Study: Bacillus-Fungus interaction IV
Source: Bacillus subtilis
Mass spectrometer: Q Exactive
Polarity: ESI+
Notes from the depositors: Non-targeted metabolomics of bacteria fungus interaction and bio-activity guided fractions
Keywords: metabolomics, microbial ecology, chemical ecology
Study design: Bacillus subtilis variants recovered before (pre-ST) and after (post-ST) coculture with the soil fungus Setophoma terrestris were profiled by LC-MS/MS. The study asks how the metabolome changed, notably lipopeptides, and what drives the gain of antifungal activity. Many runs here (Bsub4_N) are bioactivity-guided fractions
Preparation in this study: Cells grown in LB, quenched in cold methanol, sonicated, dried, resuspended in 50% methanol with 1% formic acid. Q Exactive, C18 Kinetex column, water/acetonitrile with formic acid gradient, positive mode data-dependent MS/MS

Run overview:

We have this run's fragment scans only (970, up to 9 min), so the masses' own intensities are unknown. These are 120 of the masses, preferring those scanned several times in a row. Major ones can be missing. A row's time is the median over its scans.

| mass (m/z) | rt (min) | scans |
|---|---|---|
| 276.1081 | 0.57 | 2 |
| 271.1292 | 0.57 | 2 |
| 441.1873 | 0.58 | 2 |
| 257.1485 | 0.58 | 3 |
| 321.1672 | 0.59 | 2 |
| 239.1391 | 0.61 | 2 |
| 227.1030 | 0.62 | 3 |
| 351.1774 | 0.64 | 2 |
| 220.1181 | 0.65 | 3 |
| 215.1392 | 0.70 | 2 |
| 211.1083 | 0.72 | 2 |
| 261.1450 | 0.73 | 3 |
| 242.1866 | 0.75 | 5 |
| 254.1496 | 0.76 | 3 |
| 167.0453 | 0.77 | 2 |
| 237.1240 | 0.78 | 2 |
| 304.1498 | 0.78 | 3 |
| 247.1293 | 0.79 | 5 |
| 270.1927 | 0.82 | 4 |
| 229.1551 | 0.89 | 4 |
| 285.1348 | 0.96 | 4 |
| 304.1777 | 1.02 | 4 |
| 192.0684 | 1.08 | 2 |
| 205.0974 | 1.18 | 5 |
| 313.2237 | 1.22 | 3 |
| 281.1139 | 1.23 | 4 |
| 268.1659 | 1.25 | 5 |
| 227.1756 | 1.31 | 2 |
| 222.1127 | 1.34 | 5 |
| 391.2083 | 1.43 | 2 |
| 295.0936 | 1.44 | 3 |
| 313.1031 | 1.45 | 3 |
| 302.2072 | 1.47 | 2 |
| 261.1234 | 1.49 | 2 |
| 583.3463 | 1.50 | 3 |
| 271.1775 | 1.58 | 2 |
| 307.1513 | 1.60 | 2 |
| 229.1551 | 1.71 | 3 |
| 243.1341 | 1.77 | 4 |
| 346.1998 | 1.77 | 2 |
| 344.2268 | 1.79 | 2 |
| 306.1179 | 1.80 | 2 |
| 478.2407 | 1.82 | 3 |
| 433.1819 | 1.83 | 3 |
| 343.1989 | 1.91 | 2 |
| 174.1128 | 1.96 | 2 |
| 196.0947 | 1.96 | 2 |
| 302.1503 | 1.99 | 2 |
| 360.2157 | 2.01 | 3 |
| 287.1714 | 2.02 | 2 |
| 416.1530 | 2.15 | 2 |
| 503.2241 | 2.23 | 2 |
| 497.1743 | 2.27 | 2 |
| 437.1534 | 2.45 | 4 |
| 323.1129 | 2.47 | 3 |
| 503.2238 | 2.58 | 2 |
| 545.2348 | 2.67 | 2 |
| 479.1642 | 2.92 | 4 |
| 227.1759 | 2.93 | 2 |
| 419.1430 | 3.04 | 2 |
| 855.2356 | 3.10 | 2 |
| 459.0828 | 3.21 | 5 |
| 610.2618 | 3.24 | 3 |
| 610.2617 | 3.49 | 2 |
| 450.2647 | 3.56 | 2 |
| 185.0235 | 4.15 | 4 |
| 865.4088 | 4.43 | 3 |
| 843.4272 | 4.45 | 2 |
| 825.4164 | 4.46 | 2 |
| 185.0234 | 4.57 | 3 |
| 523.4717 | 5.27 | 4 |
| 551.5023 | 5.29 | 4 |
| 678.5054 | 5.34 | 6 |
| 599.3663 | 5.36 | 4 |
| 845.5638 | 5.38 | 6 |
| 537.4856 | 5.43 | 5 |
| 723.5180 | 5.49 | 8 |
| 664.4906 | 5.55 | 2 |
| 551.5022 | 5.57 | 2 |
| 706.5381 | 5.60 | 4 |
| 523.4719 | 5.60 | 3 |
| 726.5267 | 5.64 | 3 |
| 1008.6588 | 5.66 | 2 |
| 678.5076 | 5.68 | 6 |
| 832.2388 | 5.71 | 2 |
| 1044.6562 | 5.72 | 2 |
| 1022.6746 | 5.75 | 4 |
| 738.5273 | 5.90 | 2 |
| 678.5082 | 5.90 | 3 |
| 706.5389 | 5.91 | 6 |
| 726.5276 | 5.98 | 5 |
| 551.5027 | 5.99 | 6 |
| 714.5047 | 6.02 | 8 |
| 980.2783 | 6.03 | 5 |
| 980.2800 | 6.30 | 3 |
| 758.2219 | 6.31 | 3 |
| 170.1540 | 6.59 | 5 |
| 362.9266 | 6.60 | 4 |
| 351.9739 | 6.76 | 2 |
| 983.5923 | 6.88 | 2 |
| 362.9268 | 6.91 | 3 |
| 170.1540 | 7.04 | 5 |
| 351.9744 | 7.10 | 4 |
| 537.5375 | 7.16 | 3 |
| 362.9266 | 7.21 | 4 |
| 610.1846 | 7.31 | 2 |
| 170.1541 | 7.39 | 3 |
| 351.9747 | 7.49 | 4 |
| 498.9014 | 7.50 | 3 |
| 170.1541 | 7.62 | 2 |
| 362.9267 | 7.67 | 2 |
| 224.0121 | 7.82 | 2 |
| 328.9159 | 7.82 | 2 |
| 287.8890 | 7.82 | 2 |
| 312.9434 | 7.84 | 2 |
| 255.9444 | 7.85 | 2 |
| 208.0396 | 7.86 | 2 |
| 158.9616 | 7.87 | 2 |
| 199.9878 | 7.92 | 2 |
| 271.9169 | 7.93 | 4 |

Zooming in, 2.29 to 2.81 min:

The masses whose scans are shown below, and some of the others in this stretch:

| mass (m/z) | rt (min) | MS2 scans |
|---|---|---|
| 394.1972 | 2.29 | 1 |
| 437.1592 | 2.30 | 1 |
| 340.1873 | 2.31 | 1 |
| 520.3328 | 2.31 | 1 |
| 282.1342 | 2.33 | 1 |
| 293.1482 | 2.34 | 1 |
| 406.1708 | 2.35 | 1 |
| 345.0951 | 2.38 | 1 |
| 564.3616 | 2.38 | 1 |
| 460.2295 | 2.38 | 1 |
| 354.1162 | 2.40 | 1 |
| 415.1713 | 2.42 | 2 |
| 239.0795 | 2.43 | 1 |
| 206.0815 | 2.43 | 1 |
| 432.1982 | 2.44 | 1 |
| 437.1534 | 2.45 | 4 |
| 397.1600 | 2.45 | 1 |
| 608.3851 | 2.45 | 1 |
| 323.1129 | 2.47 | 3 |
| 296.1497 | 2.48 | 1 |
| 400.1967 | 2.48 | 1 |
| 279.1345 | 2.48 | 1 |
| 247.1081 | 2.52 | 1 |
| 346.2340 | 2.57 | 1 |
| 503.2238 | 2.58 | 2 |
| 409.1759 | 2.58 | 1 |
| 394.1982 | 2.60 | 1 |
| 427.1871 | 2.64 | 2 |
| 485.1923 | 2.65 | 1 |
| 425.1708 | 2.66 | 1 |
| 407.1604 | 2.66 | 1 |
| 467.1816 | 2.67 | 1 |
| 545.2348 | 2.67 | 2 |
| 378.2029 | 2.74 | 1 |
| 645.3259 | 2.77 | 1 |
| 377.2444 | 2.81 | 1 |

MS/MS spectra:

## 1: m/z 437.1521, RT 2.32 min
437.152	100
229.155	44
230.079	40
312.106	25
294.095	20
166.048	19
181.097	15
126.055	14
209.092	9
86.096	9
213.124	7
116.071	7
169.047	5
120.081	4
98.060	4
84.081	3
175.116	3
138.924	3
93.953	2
By mass alone: 126.055 C6H8NO2+, 120.081 C8H10N+, 116.071 C5H10NO2+, 86.096 C5H12N+, 84.081 C5H10N+. Commonly read as 86.096 (leucine or isoleucine immonium), though other structures fit. Ranked ion formulas (unconfirmed): C15H25N4O11+, score 0.20; C18H26N2NaO9+, score 0.09. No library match.

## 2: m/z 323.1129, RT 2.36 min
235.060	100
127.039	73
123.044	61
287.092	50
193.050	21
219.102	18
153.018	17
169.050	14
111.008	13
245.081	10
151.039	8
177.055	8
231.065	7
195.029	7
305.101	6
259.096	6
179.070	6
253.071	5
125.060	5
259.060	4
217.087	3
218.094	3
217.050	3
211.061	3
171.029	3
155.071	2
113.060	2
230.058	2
Ion formula C16H19O7+; adduct and structure open.
Peak formulas, by exact mass: 111.008: C5H3O3+; 123.044: C7H7O2+; 125.060: C7H9O2+; 127.039: C6H7O3+; 151.039: C8H7O3+; 153.018: C7H5O4+; 169.050: C8H9O4+; 177.055: C10H9O3+; 179.070: C10H11O3+; 193.050: C10H9O4+; 195.029: C9H7O5+; 219.102: C13H15O3+; 231.065: C13H11O4+; 235.060: C12H11O5+; 245.081: C14H13O4+; 253.071: C12H13O6+; 259.060: C14H11O5+; 259.096: C15H15O4+; 287.092: C16H15O5+; 305.101: C16H17O6+

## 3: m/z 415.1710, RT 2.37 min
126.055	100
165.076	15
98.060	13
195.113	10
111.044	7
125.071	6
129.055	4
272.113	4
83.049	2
Ranked ion formulas (unconfirmed): C18H27N2O9+, score 0.64. If C18H27N2O9+: fragment formulas: 272.113 C12H18NO6+, 195.113 C10H15N2O2+, 165.076 C6H13O5+, 129.055 C6H9O3+, 126.055 C6H8NO2+, 125.071 C6H9N2O+, 111.044 C6H7O2+, 98.060 C5H8NO+. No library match.

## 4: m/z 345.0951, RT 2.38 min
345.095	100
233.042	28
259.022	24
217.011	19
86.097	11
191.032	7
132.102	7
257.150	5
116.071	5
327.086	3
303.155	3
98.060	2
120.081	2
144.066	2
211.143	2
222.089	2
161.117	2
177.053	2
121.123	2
Precursor loses H2O to 327.086. By mass alone: 144.066 C6H10NO3+, 120.081 C8H10N+, 116.071 C5H10NO2+, 98.060 C5H8NO+, 86.097 C5H12N+. Commonly read as 86.097 (leucine or isoleucine immonium), though other structures fit. Formula: undetermined. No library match.

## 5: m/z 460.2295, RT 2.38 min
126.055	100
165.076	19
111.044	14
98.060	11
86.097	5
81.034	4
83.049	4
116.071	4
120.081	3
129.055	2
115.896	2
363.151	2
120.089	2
By mass alone: 111.044 C6H7O2+, 98.060 C5H8NO+, 86.097 C5H12N+. Ranked ion formulas (unconfirmed): C20H34N3O9+, score 0.34; C18H39NO10P+, score 0.18. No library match.

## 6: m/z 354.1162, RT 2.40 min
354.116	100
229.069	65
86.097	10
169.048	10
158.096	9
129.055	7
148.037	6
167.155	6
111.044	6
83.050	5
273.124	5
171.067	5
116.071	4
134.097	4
Best ion formula, uncertain: C14H21NNaO8+.
Peak formulas, by exact mass: 83.050: C5H7O+; 86.097: C5H12N+; 111.044: C6H7O2+; 116.071: C5H10NO2+; 129.055: C6H9O3+; 134.097: C9H12N+; 148.037: C6H7NNaO2+; 158.096: C11H12N+; 169.048: C6H10NaO4+; 229.069: C8H14NaO6+; 354.116: C14H21NNaO8+ (precursor)

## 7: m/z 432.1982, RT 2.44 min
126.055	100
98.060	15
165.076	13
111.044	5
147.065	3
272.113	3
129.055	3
By mass alone: 98.060 C5H8NO+. Ranked ion formulas (unconfirmed): C18H30N3O9+, score 0.50. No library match.

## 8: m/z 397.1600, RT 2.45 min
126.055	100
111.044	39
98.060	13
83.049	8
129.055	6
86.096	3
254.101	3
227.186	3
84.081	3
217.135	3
Ranked ion formulas (unconfirmed): C18H25N2O8+, score 0.54. If right, neutral C18H24N2O8, [M+H]+. If C18H25N2O8+: fragment formulas: 129.055 C6H9O3+, 126.055 C6H8NO2+, 111.044 C6H7O2+, 98.060 C5H8NO+, 83.049 C5H7O+. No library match.

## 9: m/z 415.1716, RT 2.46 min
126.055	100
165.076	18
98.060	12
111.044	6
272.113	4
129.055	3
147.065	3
Ranked ion formulas (unconfirmed): C18H27N2O9+, score 0.62. If C18H27N2O9+: peaks explained: 165.076 C6H13O5+, 126.055 C6H8NO2+, 111.044 C6H7O2+, 98.060 C5H8NO+. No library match.

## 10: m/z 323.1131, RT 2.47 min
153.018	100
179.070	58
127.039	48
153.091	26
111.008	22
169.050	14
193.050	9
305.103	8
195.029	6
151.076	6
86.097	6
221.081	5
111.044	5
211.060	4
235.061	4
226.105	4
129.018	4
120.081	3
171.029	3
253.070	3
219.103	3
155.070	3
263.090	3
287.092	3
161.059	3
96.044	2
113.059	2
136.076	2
Ion formula C16H19O7+; adduct and structure open.
Peak formulas, by exact mass: 111.008: C5H3O3+; 111.044: C6H7O2+; 127.039: C6H7O3+; 151.076: C9H11O2+; 153.018: C7H5O4+; 153.091: C9H13O2+; 169.050: C8H9O4+; 179.070: C10H11O3+; 193.050: C10H9O4+; 195.029: C9H7O5+; 211.060: C10H11O5+; 221.081: C12H13O4+; 305.103: C16H17O6+

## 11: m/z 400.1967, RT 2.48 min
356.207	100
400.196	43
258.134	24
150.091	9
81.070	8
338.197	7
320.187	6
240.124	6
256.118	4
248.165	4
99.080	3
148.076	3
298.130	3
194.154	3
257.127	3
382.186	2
Best ion formula, uncertain: C19H30NO8+. A better scan would help confirm this.
Peak formulas, by exact mass: 81.070: C6H9+; 150.091: C9H12NO+; 240.124: C12H18NO4+; 258.134: C12H20NO5+; 320.187: C18H26NO4+; 338.197: C18H28NO5+; 356.207: C18H30NO6+; 400.196: C19H30NO8+ (precursor)

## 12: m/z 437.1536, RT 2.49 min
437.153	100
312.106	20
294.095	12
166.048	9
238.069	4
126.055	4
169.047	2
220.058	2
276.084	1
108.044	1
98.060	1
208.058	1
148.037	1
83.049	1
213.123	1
Ranked ion formulas (unconfirmed): C18H26N2NaO9+, score 0.32. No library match.

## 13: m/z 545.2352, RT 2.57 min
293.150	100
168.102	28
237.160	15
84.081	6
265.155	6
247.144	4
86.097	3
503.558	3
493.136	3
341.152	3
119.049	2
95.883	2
By mass alone: 84.081 C5H10N+. Ranked ion formulas (unconfirmed): C24H37N2O12+, score 0.26. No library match.

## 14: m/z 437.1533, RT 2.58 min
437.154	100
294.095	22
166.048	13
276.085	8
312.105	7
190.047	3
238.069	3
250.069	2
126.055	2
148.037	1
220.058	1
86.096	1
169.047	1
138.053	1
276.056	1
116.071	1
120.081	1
Ranked ion formulas (unconfirmed): C18H26N2NaO9+, score 0.32. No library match.

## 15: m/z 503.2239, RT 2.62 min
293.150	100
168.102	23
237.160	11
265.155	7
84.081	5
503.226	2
Ranked ion formulas (unconfirmed): C22H35N2O11+, score 0.89. If right, neutral C22H34N2O11, [M+H]+. If C22H35N2O11+: assigned product ions: 293.150 C15H21N2O4+, 265.155 C14H21N2O3+, 237.160 C13H21N2O2+, 168.102 C9H14NO2+, 84.081 C5H10N+. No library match.

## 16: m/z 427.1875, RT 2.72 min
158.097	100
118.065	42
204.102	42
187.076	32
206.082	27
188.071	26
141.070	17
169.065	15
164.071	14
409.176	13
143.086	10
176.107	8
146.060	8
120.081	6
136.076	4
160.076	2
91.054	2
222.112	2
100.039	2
Ion C23H27N2O6+, likely [M+H]+ of C23H26N2O6; structure open. Class: Carboxylic acids and derivatives.
Peak formulas, by exact mass: 118.065: C8H8N+; 120.081: C8H10N+; 136.076: C8H10NO+; 141.070: C11H9+; 143.086: C11H11+; 146.060: C9H8NO+; 158.097: C11H12N+; 164.071: C9H10NO2+; 169.065: C12H9O+; 176.107: C11H14NO+; 187.076: C12H11O2+; 188.071: C11H10NO2+; 204.102: C12H14NO2+; 206.082: C11H12NO3+; 409.176: C23H25N2O5+

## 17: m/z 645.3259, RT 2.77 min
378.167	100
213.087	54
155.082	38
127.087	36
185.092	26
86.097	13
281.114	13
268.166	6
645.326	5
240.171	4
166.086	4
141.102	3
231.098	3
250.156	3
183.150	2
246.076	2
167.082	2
By mass alone: 155.082 C7H11N2O2+, 127.087 C6H11N2O+, 86.097 C5H12N+. Formula: undetermined. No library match.

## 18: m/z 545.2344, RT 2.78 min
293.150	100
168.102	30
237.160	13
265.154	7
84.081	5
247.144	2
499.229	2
Ranked ion formulas (unconfirmed): C24H37N2O12+, score 0.78; C25H41N2O7S2+, score 0.16. If C24H37N2O12+: peaks explained: 293.150 C15H21N2O4+, 265.154 C14H21N2O3+, 237.160 C13H21N2O2+, 168.102 C9H14NO2+, 84.081 C5H10N+. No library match.

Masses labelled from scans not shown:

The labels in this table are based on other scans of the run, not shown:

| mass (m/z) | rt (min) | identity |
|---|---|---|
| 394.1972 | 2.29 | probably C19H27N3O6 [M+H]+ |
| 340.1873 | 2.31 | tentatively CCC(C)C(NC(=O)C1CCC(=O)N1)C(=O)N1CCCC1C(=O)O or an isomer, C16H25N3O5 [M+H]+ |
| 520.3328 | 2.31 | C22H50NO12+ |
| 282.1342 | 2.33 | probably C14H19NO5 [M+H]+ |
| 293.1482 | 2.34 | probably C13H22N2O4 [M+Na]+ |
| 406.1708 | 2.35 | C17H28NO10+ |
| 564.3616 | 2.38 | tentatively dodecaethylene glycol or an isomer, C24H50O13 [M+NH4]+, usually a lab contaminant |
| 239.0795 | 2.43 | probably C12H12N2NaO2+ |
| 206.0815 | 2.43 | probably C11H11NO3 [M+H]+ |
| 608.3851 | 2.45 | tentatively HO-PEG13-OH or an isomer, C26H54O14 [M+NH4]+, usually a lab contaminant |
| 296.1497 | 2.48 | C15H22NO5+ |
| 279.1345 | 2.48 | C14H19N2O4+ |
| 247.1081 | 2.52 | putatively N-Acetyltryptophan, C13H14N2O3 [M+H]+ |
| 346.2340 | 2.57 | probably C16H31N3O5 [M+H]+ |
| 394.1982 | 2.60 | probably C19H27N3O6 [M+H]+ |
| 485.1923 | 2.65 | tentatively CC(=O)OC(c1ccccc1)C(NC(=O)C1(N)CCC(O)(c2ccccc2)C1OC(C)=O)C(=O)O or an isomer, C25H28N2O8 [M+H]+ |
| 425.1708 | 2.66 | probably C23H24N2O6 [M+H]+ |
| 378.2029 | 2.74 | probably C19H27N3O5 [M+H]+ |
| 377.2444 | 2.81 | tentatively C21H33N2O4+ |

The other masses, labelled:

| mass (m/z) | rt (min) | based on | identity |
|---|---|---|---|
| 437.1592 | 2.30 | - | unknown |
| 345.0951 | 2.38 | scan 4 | unknown |
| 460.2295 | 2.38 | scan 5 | unknown |
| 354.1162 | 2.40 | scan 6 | tentatively C14H21NNaO8+ |
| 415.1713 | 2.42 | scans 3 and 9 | unknown |
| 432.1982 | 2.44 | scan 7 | unknown |
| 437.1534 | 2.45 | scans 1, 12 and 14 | unknown |
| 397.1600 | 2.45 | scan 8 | unknown |
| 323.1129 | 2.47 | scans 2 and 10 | C16H19O7+ |
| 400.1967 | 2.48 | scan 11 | tentatively C19H30NO8+ |
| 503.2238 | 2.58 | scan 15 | unknown |
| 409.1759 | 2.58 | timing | probably [M+H-H2O]+ of the molecule that gives 427.1871 (C23H26N2O6) |
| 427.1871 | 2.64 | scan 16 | probably C23H26N2O6 [M+H]+ |
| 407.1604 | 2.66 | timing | probably [M+H-H2O]+ of the molecule that gives 425.1708 (C23H24N2O6) |
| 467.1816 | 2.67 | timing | probably [M+H-H2O]+ of the molecule that gives 485.1923 (C25H28N2O8) |
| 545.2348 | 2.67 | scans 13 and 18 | unknown |
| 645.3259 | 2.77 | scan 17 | unknown |

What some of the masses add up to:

- At 2.64 min, 2 masses probably come from one molecule, C23H26N2O6: 427.1871 [M+H]+ and 409.1759 [M+H-H2O]+.
- At 2.65 min, 2 masses probably come from one molecule, tentatively CC(=O)OC(c1ccccc1)C(NC(=O)C1(N)CCC(O)(c2ccccc2)C1OC(C)=O)C(=O)O or an isomer (C25H28N2O8): 485.1923 [M+H]+ and 467.1816 [M+H-H2O]+.
- At 2.66 min, 2 masses probably come from one molecule, C23H24N2O6: 425.1708 [M+H]+ and 407.1604 [M+H-H2O]+.